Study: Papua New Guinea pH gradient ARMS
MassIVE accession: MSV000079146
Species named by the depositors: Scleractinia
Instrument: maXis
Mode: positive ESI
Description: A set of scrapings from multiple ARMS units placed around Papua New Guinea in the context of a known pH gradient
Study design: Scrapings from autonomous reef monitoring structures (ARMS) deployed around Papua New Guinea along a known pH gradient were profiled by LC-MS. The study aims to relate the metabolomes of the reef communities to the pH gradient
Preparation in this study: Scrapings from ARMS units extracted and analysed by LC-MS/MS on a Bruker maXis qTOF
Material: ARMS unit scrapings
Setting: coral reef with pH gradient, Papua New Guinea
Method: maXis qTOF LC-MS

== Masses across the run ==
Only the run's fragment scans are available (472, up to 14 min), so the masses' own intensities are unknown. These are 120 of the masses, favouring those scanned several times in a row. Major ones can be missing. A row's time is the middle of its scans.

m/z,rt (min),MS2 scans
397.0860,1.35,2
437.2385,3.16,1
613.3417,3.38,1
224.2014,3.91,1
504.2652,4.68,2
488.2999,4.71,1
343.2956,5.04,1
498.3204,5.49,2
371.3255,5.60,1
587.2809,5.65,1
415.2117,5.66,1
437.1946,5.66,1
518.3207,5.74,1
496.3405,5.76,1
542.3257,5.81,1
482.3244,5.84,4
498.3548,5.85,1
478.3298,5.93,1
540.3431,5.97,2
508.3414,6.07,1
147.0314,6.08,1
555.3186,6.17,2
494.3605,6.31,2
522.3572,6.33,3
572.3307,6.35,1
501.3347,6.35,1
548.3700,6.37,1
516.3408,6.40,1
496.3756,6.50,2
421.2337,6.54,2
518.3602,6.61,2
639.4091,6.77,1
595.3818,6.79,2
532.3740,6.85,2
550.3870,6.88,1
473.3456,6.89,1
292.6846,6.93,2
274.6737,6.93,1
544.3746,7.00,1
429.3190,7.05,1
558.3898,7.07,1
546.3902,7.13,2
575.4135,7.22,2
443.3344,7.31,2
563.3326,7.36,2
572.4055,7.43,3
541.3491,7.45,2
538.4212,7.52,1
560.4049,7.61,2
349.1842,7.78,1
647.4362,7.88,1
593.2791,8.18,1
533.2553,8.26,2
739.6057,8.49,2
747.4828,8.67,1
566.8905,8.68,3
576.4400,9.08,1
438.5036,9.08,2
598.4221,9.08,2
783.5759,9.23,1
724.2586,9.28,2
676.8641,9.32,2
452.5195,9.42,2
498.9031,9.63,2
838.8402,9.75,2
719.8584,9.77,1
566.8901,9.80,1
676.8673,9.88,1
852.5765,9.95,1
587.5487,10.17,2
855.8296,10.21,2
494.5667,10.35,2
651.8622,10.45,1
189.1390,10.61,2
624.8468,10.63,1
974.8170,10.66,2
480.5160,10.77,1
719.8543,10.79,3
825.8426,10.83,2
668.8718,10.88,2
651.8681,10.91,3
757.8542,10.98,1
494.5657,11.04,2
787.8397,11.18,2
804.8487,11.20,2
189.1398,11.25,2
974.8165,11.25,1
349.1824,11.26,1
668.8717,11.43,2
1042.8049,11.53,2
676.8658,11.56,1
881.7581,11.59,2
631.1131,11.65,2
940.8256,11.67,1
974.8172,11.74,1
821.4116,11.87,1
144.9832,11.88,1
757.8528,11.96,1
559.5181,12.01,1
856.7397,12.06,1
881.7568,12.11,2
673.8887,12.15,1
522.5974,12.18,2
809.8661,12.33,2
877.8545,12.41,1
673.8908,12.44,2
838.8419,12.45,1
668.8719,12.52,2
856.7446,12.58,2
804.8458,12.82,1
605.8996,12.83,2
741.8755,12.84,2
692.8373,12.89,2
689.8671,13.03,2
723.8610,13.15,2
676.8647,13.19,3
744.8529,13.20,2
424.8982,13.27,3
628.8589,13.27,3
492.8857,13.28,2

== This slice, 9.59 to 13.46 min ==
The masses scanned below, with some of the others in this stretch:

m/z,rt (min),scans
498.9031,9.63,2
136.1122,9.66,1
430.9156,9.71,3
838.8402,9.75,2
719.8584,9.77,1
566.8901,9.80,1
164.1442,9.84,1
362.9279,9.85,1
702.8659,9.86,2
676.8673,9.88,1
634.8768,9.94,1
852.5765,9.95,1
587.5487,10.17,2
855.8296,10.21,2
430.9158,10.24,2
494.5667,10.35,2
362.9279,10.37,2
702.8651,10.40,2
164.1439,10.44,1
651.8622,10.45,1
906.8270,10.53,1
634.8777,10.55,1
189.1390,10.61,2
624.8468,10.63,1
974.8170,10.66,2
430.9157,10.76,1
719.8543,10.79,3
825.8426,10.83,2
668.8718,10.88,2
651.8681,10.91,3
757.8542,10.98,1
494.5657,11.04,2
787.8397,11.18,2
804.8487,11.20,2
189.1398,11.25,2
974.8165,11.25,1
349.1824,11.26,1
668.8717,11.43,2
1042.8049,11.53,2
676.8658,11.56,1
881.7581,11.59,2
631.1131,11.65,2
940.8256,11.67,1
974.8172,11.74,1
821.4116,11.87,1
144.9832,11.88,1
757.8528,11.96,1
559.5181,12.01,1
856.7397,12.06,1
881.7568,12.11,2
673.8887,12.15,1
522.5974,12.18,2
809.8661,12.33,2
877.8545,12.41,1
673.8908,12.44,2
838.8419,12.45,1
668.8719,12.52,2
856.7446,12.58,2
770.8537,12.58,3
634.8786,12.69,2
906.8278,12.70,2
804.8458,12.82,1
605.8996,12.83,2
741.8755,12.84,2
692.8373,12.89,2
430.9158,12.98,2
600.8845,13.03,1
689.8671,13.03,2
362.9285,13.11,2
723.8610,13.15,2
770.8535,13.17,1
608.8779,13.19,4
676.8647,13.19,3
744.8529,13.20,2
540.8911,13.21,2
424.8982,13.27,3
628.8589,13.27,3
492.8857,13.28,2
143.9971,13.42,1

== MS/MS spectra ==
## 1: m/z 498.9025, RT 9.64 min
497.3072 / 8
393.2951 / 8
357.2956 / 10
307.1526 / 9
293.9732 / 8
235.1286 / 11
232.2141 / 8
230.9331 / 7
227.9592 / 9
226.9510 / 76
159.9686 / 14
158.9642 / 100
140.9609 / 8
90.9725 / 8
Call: Reads as salt cluster ion. (p = 0.80)

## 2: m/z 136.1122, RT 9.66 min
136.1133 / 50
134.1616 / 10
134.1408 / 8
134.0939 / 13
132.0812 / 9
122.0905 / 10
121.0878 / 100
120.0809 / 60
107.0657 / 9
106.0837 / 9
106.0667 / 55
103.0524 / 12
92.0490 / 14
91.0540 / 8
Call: Composition C9H14N+; not identified further. (p = 1.00). Likely class: Pyridines and derivatives.
Assigned peaks:
- 91.0540 C7H7+
- 92.0490 C6H6N+
- 106.0667 C7H8N+
- 120.0809 C8H10N+
- 136.1133 C9H14N+ (precursor)

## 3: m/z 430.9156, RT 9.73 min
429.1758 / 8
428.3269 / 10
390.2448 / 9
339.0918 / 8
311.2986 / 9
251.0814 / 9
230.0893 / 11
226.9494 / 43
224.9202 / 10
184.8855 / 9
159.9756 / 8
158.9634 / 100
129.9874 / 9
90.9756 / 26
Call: Reads as salt cluster ion. (p = 0.80)

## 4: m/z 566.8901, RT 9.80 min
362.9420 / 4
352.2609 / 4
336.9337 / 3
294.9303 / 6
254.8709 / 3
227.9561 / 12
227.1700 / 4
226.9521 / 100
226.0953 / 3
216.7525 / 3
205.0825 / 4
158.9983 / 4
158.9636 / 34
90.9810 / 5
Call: Reads as salt cluster ion. (p = 0.86)

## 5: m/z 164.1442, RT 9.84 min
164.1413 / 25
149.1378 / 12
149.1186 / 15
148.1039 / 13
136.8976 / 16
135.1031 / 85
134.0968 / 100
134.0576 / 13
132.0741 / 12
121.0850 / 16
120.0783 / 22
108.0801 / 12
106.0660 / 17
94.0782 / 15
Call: Tentative composition C11H18N+. A better scan would help confirm this. (p = 0.66).
Assigned peaks:
- 106.0660 C7H8N+
- 108.0801 C7H10N+
- 134.0968 C9H12N+
- 164.1413 C11H18N+ (precursor)

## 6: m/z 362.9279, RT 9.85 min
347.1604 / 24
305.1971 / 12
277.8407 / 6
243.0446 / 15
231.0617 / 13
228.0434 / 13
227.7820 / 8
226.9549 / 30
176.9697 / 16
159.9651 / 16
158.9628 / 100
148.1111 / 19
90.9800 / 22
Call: Reads as salt cluster ion. A better scan would help confirm this. (p = 0.95)

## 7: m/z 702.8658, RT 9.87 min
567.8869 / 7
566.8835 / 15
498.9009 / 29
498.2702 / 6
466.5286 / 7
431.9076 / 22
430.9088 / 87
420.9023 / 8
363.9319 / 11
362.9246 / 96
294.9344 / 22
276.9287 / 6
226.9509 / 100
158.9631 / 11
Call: Reads as salt cluster ion. (p = 0.91)

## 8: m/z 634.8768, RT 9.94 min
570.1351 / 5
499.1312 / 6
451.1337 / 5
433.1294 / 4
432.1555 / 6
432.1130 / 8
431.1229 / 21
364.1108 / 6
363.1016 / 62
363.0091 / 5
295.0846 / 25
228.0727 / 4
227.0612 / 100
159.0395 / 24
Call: Reads as salt cluster ion. A better scan would help confirm this. (p = 0.78)

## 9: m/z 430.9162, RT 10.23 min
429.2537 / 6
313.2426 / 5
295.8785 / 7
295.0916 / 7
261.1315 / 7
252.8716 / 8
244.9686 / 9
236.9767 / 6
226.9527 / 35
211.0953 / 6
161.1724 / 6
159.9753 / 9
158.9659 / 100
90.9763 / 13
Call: Reads as salt cluster ion. (p = 0.80)

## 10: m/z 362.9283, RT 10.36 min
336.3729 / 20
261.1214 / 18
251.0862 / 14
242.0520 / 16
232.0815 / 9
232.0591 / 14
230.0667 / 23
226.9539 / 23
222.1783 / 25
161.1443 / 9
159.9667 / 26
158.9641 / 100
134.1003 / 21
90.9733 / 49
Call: Reads as salt cluster ion. A better scan would help confirm this. (p = 0.75)

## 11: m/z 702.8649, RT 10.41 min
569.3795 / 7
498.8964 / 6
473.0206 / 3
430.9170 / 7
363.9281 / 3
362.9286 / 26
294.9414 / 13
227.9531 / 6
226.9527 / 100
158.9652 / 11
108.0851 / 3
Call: Reads as salt cluster ion. A better scan would help confirm this. (p = 0.64)

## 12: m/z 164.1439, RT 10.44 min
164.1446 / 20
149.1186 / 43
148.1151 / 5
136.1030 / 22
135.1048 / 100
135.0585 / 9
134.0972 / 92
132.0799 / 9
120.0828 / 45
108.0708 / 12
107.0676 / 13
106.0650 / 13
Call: C11H18N+; most likely C11H17N as [M+H]+. No structure assigned. (p = 0.95).
Assigned peaks:
- 106.0650 C7H8N+
- 134.0972 C9H12N+
- 164.1446 C11H18N+ (precursor)

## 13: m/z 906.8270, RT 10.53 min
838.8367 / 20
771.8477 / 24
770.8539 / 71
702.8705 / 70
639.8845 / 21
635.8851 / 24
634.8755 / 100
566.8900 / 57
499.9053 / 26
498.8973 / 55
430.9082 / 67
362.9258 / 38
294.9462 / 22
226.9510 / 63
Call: Reads as salt cluster ion. A better scan would help confirm this. (p = 0.87)

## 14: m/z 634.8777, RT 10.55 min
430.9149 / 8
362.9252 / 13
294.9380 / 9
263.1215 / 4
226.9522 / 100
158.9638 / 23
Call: Reads as salt cluster ion. (p = 0.80)

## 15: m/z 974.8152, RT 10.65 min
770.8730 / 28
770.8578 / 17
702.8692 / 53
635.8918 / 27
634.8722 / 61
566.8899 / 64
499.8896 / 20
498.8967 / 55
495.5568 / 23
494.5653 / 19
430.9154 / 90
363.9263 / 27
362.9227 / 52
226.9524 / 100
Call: Tentative composition C63H108NO6+. Much of the strong signal is not assigned to this ion.

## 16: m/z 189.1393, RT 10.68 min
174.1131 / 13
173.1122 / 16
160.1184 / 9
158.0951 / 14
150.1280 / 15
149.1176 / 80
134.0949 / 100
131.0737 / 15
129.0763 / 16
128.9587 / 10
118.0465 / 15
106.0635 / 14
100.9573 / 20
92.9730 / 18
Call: Tentative composition C12H17N2+. A better scan would help confirm this. (p = 0.90).
Assigned peaks:
- 106.0635 C7H8N+
- 134.0949 C9H12N+
- 150.1280 C10H16N+
- 158.0951 C11H12N+

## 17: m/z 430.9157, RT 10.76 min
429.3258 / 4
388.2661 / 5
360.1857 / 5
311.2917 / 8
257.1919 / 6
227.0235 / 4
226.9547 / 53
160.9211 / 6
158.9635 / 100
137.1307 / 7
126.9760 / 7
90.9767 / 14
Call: Reads as salt cluster ion. (p = 0.80)

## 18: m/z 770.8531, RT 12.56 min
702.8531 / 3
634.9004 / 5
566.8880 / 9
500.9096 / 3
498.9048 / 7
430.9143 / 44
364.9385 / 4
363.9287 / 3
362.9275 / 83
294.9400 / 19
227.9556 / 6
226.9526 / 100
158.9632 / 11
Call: Reads as salt cluster ion. (p = 0.90)

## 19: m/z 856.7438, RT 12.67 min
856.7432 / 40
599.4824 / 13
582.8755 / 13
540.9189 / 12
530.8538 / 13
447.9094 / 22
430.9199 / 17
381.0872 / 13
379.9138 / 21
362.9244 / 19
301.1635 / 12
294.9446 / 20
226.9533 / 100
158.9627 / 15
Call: Tentative composition C54H98NO6+. Much of the strong signal is not assigned to this ion.

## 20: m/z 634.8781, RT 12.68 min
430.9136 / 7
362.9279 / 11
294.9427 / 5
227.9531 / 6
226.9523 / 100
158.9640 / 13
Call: Reads as salt cluster ion. (p = 0.80)

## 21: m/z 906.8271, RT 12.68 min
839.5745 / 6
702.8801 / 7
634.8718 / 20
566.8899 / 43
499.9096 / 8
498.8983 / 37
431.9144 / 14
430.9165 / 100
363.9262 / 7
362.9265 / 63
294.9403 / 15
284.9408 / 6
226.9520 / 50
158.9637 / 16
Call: Reads as salt cluster ion. (p = 0.90)

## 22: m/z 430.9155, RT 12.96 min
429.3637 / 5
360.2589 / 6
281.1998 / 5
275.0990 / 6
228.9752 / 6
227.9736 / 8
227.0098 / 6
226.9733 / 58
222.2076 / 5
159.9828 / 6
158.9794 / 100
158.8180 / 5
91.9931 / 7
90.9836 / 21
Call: Reads as salt cluster ion. (p = 0.80)

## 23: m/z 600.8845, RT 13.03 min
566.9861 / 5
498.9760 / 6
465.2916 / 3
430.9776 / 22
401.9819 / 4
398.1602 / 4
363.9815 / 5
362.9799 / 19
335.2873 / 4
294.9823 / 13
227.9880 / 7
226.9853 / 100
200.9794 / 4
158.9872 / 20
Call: Reads as inorganic or metal-containing ion. (p = 0.80)

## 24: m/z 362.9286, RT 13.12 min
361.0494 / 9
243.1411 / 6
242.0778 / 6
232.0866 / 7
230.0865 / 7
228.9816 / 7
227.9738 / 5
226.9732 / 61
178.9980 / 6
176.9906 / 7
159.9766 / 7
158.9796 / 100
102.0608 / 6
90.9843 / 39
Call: Reads as salt cluster ion. A better scan would help confirm this. (p = 0.66)

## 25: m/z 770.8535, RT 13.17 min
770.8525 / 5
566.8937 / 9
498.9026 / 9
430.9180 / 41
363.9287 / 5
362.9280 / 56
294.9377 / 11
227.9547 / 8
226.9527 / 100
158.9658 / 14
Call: Reads as salt cluster ion. (p = 0.90)

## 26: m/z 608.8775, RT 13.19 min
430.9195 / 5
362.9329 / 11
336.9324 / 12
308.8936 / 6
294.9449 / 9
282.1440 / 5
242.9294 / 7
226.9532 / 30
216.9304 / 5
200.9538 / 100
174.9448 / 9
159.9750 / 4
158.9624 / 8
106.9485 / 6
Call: Reads as inorganic or metal-containing ion. A better scan would help confirm this. (p = 0.78)

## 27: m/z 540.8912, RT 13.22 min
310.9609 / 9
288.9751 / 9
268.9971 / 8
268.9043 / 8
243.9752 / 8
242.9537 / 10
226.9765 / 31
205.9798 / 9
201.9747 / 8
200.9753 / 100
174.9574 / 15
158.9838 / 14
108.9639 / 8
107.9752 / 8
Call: Reads as inorganic or metal-containing ion. A better scan would help confirm this. (p = 0.70)

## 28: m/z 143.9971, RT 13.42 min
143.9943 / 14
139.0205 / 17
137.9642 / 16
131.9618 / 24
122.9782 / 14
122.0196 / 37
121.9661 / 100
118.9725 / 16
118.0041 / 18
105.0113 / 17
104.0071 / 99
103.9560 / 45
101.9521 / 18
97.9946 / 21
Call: Reads as inorganic or metal-containing ion. (p = 0.80)

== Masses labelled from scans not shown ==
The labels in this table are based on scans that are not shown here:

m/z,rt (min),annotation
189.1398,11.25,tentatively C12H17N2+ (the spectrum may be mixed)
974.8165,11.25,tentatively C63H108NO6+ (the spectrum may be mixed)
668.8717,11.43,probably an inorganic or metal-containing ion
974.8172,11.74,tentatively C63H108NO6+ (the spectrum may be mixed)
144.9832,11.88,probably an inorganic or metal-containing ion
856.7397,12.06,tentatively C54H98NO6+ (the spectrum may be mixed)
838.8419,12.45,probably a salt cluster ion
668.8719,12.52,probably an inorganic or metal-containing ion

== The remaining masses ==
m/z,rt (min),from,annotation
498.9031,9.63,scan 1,probably a salt cluster ion
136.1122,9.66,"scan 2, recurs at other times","C9H14N+ (perhaps background, or a peak's tail)"
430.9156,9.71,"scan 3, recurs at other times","probably a salt cluster ion (perhaps background, or a peak's tail)"
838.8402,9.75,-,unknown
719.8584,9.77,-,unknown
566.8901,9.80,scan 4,probably a salt cluster ion
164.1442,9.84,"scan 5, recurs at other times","tentatively C11H18N+ (perhaps background, or a peak's tail)"
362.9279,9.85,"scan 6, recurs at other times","probably a salt cluster ion (perhaps background, or a peak's tail)"
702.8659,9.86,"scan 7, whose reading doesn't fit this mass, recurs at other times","unknown (perhaps background, or a peak's tail)"
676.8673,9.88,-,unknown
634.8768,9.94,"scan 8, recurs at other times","probably a salt cluster ion (perhaps background, or a peak's tail)"
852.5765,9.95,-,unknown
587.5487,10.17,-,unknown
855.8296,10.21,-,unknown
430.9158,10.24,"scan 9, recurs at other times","probably a salt cluster ion (perhaps background, or a peak's tail)"
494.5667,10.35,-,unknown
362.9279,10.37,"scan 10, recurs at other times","probably a salt cluster ion (perhaps background, or a peak's tail)"
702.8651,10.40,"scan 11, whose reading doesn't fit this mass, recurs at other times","unknown (perhaps background, or a peak's tail)"
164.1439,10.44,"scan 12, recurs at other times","probably C11H17N [M+H]+ (perhaps background, or a peak's tail)"
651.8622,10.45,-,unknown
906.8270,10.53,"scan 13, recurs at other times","probably a salt cluster ion (perhaps background, or a peak's tail)"
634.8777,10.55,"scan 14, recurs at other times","probably a salt cluster ion (perhaps background, or a peak's tail)"
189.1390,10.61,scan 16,tentatively C12H17N2+
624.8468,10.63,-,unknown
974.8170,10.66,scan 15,tentatively C63H108NO6+ (the spectrum may be mixed)
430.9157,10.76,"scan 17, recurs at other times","probably a salt cluster ion (perhaps background, or a peak's tail)"
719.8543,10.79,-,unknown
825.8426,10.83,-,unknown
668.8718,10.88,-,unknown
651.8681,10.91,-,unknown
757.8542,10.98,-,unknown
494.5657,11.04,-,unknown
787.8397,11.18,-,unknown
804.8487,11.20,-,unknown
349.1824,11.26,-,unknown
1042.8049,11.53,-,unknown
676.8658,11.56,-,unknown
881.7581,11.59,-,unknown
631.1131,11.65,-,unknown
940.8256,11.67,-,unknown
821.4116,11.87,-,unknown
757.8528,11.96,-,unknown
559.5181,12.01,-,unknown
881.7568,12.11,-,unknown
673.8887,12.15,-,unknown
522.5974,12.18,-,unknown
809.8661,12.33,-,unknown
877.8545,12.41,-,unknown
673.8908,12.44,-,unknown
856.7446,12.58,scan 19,tentatively C54H98NO6+ (the spectrum may be mixed)
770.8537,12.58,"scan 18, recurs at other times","probably a salt cluster ion (perhaps background, or a peak's tail)"
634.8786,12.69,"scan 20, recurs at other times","probably a salt cluster ion (perhaps background, or a peak's tail)"
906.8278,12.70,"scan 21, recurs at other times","probably a salt cluster ion (perhaps background, or a peak's tail)"
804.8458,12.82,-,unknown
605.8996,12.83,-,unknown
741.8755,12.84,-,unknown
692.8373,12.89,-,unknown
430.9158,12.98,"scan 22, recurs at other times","probably a salt cluster ion (perhaps background, or a peak's tail)"
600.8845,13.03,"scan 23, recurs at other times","probably an inorganic or metal-containing ion (perhaps background, or a peak's tail)"
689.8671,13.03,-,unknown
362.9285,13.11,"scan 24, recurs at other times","probably a salt cluster ion (perhaps background, or a peak's tail)"
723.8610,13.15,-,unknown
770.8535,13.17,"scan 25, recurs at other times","probably a salt cluster ion (perhaps background, or a peak's tail)"
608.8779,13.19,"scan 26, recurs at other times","probably an inorganic or metal-containing ion (perhaps background, or a peak's tail)"
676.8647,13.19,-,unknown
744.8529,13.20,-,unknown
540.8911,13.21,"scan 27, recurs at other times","probably an inorganic or metal-containing ion (perhaps background, or a peak's tail)"
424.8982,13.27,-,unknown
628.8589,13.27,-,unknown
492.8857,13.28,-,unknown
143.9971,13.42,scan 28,probably an inorganic or metal-containing ion